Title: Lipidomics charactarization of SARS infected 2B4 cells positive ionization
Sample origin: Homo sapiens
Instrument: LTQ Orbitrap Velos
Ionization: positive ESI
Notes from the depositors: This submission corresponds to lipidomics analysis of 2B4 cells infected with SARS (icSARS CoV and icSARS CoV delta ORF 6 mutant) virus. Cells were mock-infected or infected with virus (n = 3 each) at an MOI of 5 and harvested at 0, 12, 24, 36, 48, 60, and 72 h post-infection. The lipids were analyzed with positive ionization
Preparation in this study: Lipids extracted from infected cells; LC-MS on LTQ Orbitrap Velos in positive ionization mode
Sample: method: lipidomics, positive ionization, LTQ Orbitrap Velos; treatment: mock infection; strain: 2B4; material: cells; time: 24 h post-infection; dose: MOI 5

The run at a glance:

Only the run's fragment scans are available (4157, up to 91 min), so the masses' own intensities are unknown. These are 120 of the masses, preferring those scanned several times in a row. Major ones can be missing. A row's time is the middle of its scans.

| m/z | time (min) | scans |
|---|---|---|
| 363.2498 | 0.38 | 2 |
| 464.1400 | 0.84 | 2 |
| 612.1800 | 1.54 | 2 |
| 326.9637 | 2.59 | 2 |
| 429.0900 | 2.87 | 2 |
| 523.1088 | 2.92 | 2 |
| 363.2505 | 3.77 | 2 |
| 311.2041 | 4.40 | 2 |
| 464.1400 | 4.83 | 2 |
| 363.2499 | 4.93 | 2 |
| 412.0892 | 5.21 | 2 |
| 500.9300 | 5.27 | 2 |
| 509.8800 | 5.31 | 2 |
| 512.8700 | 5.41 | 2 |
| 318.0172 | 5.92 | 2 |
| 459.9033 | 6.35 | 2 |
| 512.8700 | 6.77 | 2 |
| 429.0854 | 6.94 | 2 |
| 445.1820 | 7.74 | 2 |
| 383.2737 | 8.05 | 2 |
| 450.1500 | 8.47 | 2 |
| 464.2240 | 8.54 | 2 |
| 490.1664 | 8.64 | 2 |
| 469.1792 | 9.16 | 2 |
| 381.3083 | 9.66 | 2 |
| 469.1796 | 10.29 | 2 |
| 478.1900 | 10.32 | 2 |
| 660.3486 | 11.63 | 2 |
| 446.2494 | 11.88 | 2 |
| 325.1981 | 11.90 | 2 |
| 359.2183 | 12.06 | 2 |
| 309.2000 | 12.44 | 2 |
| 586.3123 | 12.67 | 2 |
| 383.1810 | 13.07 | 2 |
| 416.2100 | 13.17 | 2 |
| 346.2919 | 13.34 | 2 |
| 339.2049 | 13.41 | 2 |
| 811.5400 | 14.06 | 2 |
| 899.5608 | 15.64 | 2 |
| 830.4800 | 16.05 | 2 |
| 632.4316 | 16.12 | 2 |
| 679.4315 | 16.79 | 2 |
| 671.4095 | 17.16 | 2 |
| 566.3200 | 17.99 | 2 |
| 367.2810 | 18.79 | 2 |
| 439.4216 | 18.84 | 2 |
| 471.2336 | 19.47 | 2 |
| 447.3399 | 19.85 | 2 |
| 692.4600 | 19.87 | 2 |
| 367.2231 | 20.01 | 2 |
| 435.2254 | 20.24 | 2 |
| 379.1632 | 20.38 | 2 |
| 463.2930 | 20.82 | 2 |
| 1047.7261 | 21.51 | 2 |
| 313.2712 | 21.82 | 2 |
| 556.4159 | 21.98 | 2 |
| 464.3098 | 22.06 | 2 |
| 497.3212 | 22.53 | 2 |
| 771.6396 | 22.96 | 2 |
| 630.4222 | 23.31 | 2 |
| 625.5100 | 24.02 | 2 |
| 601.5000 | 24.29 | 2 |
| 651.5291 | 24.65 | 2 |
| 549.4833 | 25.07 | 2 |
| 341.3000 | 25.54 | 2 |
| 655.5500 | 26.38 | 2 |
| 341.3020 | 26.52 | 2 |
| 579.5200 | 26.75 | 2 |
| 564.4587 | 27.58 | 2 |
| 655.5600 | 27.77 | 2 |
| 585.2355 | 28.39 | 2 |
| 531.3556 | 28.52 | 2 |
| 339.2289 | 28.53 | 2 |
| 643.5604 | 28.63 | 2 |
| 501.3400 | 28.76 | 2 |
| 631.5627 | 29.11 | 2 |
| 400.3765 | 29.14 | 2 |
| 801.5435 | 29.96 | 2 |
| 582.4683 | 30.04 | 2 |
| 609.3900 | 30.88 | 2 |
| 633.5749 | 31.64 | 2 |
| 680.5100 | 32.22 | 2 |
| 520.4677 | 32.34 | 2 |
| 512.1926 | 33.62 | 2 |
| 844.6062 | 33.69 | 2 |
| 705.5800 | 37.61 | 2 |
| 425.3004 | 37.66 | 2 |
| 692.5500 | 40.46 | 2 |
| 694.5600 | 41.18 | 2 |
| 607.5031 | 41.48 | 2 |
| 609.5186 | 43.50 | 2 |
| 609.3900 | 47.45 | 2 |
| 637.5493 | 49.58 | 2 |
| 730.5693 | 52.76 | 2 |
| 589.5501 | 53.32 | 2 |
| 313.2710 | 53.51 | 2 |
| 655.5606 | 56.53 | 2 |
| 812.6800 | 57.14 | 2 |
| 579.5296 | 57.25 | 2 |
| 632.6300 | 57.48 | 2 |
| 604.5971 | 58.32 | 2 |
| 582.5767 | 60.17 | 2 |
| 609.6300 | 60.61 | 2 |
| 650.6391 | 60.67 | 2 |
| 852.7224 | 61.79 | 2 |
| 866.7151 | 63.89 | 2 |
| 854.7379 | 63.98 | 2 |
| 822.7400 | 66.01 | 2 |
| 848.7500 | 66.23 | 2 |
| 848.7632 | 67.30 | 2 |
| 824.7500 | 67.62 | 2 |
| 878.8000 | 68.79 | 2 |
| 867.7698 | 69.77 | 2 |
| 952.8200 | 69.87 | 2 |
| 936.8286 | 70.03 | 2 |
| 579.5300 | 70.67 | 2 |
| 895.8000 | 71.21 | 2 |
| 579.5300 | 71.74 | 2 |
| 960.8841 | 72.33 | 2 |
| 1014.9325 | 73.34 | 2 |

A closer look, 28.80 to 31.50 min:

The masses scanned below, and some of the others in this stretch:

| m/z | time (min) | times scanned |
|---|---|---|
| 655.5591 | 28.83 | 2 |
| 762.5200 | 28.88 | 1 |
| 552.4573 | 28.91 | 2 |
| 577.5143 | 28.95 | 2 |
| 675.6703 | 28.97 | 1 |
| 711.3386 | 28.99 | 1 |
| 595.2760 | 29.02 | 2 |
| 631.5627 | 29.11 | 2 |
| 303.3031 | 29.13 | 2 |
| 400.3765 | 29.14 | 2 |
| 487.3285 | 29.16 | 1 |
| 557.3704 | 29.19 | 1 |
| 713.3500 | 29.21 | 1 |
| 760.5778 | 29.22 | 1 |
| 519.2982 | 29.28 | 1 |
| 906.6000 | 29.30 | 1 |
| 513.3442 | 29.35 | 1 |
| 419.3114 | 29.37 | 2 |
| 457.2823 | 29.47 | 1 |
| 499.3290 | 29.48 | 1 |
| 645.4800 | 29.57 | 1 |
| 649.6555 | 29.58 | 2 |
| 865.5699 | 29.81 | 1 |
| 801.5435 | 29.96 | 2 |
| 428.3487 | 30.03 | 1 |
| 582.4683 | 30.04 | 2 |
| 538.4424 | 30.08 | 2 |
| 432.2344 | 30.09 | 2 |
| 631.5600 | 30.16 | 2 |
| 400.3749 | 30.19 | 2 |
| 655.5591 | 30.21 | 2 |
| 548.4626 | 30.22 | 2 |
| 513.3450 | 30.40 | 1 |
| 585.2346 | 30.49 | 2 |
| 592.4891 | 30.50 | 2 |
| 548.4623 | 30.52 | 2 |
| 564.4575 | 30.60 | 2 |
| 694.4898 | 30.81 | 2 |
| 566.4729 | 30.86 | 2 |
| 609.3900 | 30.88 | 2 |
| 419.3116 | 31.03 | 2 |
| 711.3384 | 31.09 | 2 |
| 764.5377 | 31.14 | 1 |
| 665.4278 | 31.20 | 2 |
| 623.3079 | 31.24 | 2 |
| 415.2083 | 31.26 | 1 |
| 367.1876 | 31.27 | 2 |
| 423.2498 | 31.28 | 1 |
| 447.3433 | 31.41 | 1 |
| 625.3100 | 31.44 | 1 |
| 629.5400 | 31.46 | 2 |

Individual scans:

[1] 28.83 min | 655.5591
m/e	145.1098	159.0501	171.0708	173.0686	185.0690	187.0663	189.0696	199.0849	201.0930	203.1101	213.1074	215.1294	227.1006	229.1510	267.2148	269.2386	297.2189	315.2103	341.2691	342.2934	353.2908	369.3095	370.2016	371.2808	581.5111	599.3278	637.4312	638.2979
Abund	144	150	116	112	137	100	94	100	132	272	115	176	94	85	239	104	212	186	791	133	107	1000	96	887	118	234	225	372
The ion is C43H75O4+. This scan alone may not settle the call.

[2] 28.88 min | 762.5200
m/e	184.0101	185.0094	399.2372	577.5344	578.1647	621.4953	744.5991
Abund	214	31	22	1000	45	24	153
Tentative composition C40H77NO10P+. This scan alone may not settle the call.

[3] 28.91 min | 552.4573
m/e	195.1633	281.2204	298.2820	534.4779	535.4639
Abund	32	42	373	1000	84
Tentative composition C33H62NO5+. This scan alone may not settle the call.

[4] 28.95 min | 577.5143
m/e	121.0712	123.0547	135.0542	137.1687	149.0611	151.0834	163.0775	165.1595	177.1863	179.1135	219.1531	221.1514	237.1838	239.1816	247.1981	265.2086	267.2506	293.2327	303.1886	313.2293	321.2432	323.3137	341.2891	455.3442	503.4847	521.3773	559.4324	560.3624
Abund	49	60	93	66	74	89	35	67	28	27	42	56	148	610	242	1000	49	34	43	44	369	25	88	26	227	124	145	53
The ion is C37H69O4+. This scan alone may not settle the call.

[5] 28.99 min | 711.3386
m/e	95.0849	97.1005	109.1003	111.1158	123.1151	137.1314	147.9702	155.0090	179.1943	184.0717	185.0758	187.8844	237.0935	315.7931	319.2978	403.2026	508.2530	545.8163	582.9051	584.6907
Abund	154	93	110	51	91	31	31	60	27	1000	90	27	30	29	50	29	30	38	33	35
Low-mass fragments fit 111.1158 C8H15+, 109.1003 C8H13+, 97.1005 C7H13+, 95.0849 C7H11+. No formula scored well. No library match.

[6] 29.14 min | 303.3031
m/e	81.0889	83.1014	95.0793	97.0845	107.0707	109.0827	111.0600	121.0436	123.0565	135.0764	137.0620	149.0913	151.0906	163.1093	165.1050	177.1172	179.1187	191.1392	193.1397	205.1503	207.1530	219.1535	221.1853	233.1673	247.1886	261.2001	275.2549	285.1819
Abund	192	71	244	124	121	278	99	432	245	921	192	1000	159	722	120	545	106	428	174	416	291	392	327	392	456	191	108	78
The ion is C22H39+. This scan alone may not settle the call. Some main peaks are unassigned, so the spectrum may be mixed.

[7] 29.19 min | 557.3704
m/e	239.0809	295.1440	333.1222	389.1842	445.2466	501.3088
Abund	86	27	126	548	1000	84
Formula candidates: C34H54O4P+ 0.41. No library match.

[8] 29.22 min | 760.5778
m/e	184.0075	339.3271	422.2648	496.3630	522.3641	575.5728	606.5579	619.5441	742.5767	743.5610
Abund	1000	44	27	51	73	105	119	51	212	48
Tentative composition C42H83NO8P+.

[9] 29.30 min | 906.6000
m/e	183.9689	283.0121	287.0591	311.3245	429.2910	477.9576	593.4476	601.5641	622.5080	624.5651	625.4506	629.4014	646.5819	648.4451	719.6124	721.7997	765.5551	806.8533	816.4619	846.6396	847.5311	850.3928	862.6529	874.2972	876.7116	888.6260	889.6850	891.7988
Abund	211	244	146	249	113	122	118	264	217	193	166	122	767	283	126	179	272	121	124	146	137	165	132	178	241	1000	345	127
Tentative composition C47H89NO13P+.

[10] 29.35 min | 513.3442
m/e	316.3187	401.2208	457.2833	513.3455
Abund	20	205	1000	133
Losses from the precursor: C4H8 to 457.2833. Tentative composition C32H50O3P+.
Structure candidates for C32H49O3P [M+H]+, most likely first:
CC(C)COp1oc2c(C(C)(C)C)cc(C(C)(C)C)cc2c2cc(C(C)(C)C)cc(C(C)(C)C)c2o1 12%
CCCCOp1oc2c(C(C)(C)C)cc(C(C)(C)C)cc2c2cc(C(C)(C)C)cc(C(C)(C)C)c2o1 (in silico) 8%
CC(C)COp1oc2c(CC(C)C)cc(CC(C)C)cc2c2cc(CC(C)C)cc(CC(C)C)c2o1 4%
other 76%

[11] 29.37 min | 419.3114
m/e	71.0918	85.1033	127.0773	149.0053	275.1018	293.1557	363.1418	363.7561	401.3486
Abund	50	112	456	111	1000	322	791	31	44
The ion is C26H43O4+. This scan alone may not settle the call. Some main peaks are unassigned, so the spectrum may be mixed.

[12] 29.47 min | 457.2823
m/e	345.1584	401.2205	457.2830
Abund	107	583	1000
Losses from the precursor: C4H8 to 401.2205. C28H42O3P+; most likely C28H41O3P as [M+H]+. No structure assigned.
Structure candidates for C28H41O3P [M+H]+, most likely first:
CC(C)(C)c1cc(C(C)(C)C)c2op(O)oc3c(C(C)(C)C)cc(C(C)(C)C)cc3c2c1 27%
other 73%

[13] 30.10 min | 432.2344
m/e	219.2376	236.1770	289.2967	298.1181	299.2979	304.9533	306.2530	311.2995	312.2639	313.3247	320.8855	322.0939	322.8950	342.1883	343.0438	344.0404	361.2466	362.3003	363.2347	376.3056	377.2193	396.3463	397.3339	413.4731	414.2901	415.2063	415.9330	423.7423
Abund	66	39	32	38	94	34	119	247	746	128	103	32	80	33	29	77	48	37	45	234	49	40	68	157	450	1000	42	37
Tentative composition C24H34NO6+.

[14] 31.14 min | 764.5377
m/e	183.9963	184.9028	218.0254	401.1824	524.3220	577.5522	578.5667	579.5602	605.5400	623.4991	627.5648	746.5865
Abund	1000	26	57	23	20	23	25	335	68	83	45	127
Tentative composition C40H79NO10P+.

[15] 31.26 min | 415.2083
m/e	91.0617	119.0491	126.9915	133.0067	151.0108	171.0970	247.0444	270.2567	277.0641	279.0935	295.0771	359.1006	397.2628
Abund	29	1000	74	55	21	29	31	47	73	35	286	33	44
Tentative composition C24H31O6+. This scan alone may not settle the call.
Structure candidates for C24H30O6 [M+H]+, most likely first:
CCc1ccc(C2OC3COC(c4ccc(CC)cc4)OC3C(C(O)CO)O2)cc1 11%
Dimethyldibenzylidene sorbitol, Cc1ccc(C2OC3COC(c4ccc(C)c(C)c4)OC3C(C(O)CO)O2)cc1C 6%
other 83%

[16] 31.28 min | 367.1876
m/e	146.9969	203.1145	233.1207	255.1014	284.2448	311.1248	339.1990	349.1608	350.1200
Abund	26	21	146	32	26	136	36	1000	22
Losses from the precursor: C4H8 to 311.1248. The ion is C23H27O4+. This scan alone may not settle the call. Some main peaks are unassigned, so the spectrum may be mixed.

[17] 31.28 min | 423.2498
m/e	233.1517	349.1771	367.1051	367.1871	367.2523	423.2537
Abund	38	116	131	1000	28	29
Losses from the precursor: C4H8 to 367.1871. Formula candidates: C27H35O4+ 0.73. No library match.

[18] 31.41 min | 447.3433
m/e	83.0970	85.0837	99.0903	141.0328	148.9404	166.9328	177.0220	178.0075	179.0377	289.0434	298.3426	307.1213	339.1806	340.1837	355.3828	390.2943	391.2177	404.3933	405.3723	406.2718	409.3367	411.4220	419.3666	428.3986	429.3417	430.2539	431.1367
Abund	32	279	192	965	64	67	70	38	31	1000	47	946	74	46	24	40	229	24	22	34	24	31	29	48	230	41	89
Tentative composition C28H47O4+. Some main peaks are unassigned, so the spectrum may be mixed.

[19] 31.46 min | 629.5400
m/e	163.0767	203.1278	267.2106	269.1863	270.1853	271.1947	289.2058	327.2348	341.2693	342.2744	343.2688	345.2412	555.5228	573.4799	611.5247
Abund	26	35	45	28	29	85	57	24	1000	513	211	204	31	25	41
Formula candidates: C36H73N2O6+ 0.27. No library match.

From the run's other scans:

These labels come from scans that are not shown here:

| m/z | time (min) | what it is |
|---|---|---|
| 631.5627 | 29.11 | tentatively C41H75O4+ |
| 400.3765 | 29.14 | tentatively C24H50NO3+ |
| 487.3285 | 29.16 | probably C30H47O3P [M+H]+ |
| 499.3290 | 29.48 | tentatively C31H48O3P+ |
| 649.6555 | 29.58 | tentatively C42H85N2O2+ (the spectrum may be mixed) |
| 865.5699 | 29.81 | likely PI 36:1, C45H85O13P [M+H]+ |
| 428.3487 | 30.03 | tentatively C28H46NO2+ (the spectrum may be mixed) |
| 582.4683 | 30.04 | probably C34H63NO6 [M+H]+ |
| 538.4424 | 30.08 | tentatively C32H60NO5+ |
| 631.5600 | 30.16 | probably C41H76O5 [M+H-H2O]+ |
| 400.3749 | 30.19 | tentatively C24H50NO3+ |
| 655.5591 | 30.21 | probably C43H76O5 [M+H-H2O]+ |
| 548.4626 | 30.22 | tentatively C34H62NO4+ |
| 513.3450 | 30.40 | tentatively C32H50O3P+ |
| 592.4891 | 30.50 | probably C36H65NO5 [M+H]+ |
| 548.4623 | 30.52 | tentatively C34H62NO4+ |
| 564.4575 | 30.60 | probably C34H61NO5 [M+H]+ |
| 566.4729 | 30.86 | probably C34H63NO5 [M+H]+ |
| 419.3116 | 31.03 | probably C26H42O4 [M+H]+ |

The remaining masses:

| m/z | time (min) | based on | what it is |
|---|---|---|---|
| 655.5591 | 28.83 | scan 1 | probably C43H75O4+ |
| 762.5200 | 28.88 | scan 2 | tentatively C40H77NO10P+ |
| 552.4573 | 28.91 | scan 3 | tentatively C33H62NO5+ |
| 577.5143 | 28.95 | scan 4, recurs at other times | probably C37H69O4+ (perhaps background, or a peak's tail) |
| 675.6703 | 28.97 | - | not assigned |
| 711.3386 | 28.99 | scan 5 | not assigned |
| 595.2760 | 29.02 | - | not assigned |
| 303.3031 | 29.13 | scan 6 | probably C22H39+ (the spectrum may be mixed) |
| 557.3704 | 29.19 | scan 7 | not assigned |
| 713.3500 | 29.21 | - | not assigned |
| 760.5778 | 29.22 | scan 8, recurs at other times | tentatively C42H83NO8P+ (perhaps background, or a peak's tail) |
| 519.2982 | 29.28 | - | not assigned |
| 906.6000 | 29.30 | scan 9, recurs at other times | tentatively C47H89NO13P+ (perhaps background, or a peak's tail) |
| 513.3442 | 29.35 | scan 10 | tentatively C32H50O3P+ |
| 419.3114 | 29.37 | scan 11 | probably C26H43O4+ (the spectrum may be mixed) |
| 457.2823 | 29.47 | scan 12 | probably C28H41O3P [M+H]+ |
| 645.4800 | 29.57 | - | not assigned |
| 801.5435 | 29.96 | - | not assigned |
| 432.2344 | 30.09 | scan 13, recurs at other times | tentatively C24H34NO6+ (perhaps background, or a peak's tail) |
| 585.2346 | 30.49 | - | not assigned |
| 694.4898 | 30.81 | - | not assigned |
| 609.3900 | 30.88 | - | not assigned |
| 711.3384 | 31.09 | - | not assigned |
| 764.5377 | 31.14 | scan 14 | tentatively C40H79NO10P+ |
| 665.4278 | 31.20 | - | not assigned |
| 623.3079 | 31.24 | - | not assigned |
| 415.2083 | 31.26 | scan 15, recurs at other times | tentatively C24H31O6+ (perhaps background, or a peak's tail) |
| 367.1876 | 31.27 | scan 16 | probably C23H27O4+ (the spectrum may be mixed) |
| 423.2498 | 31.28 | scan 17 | not assigned |
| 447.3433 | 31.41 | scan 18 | tentatively C28H47O4+ (the spectrum may be mixed) |
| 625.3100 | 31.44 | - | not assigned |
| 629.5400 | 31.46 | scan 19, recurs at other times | not assigned (perhaps background, or a peak's tail) |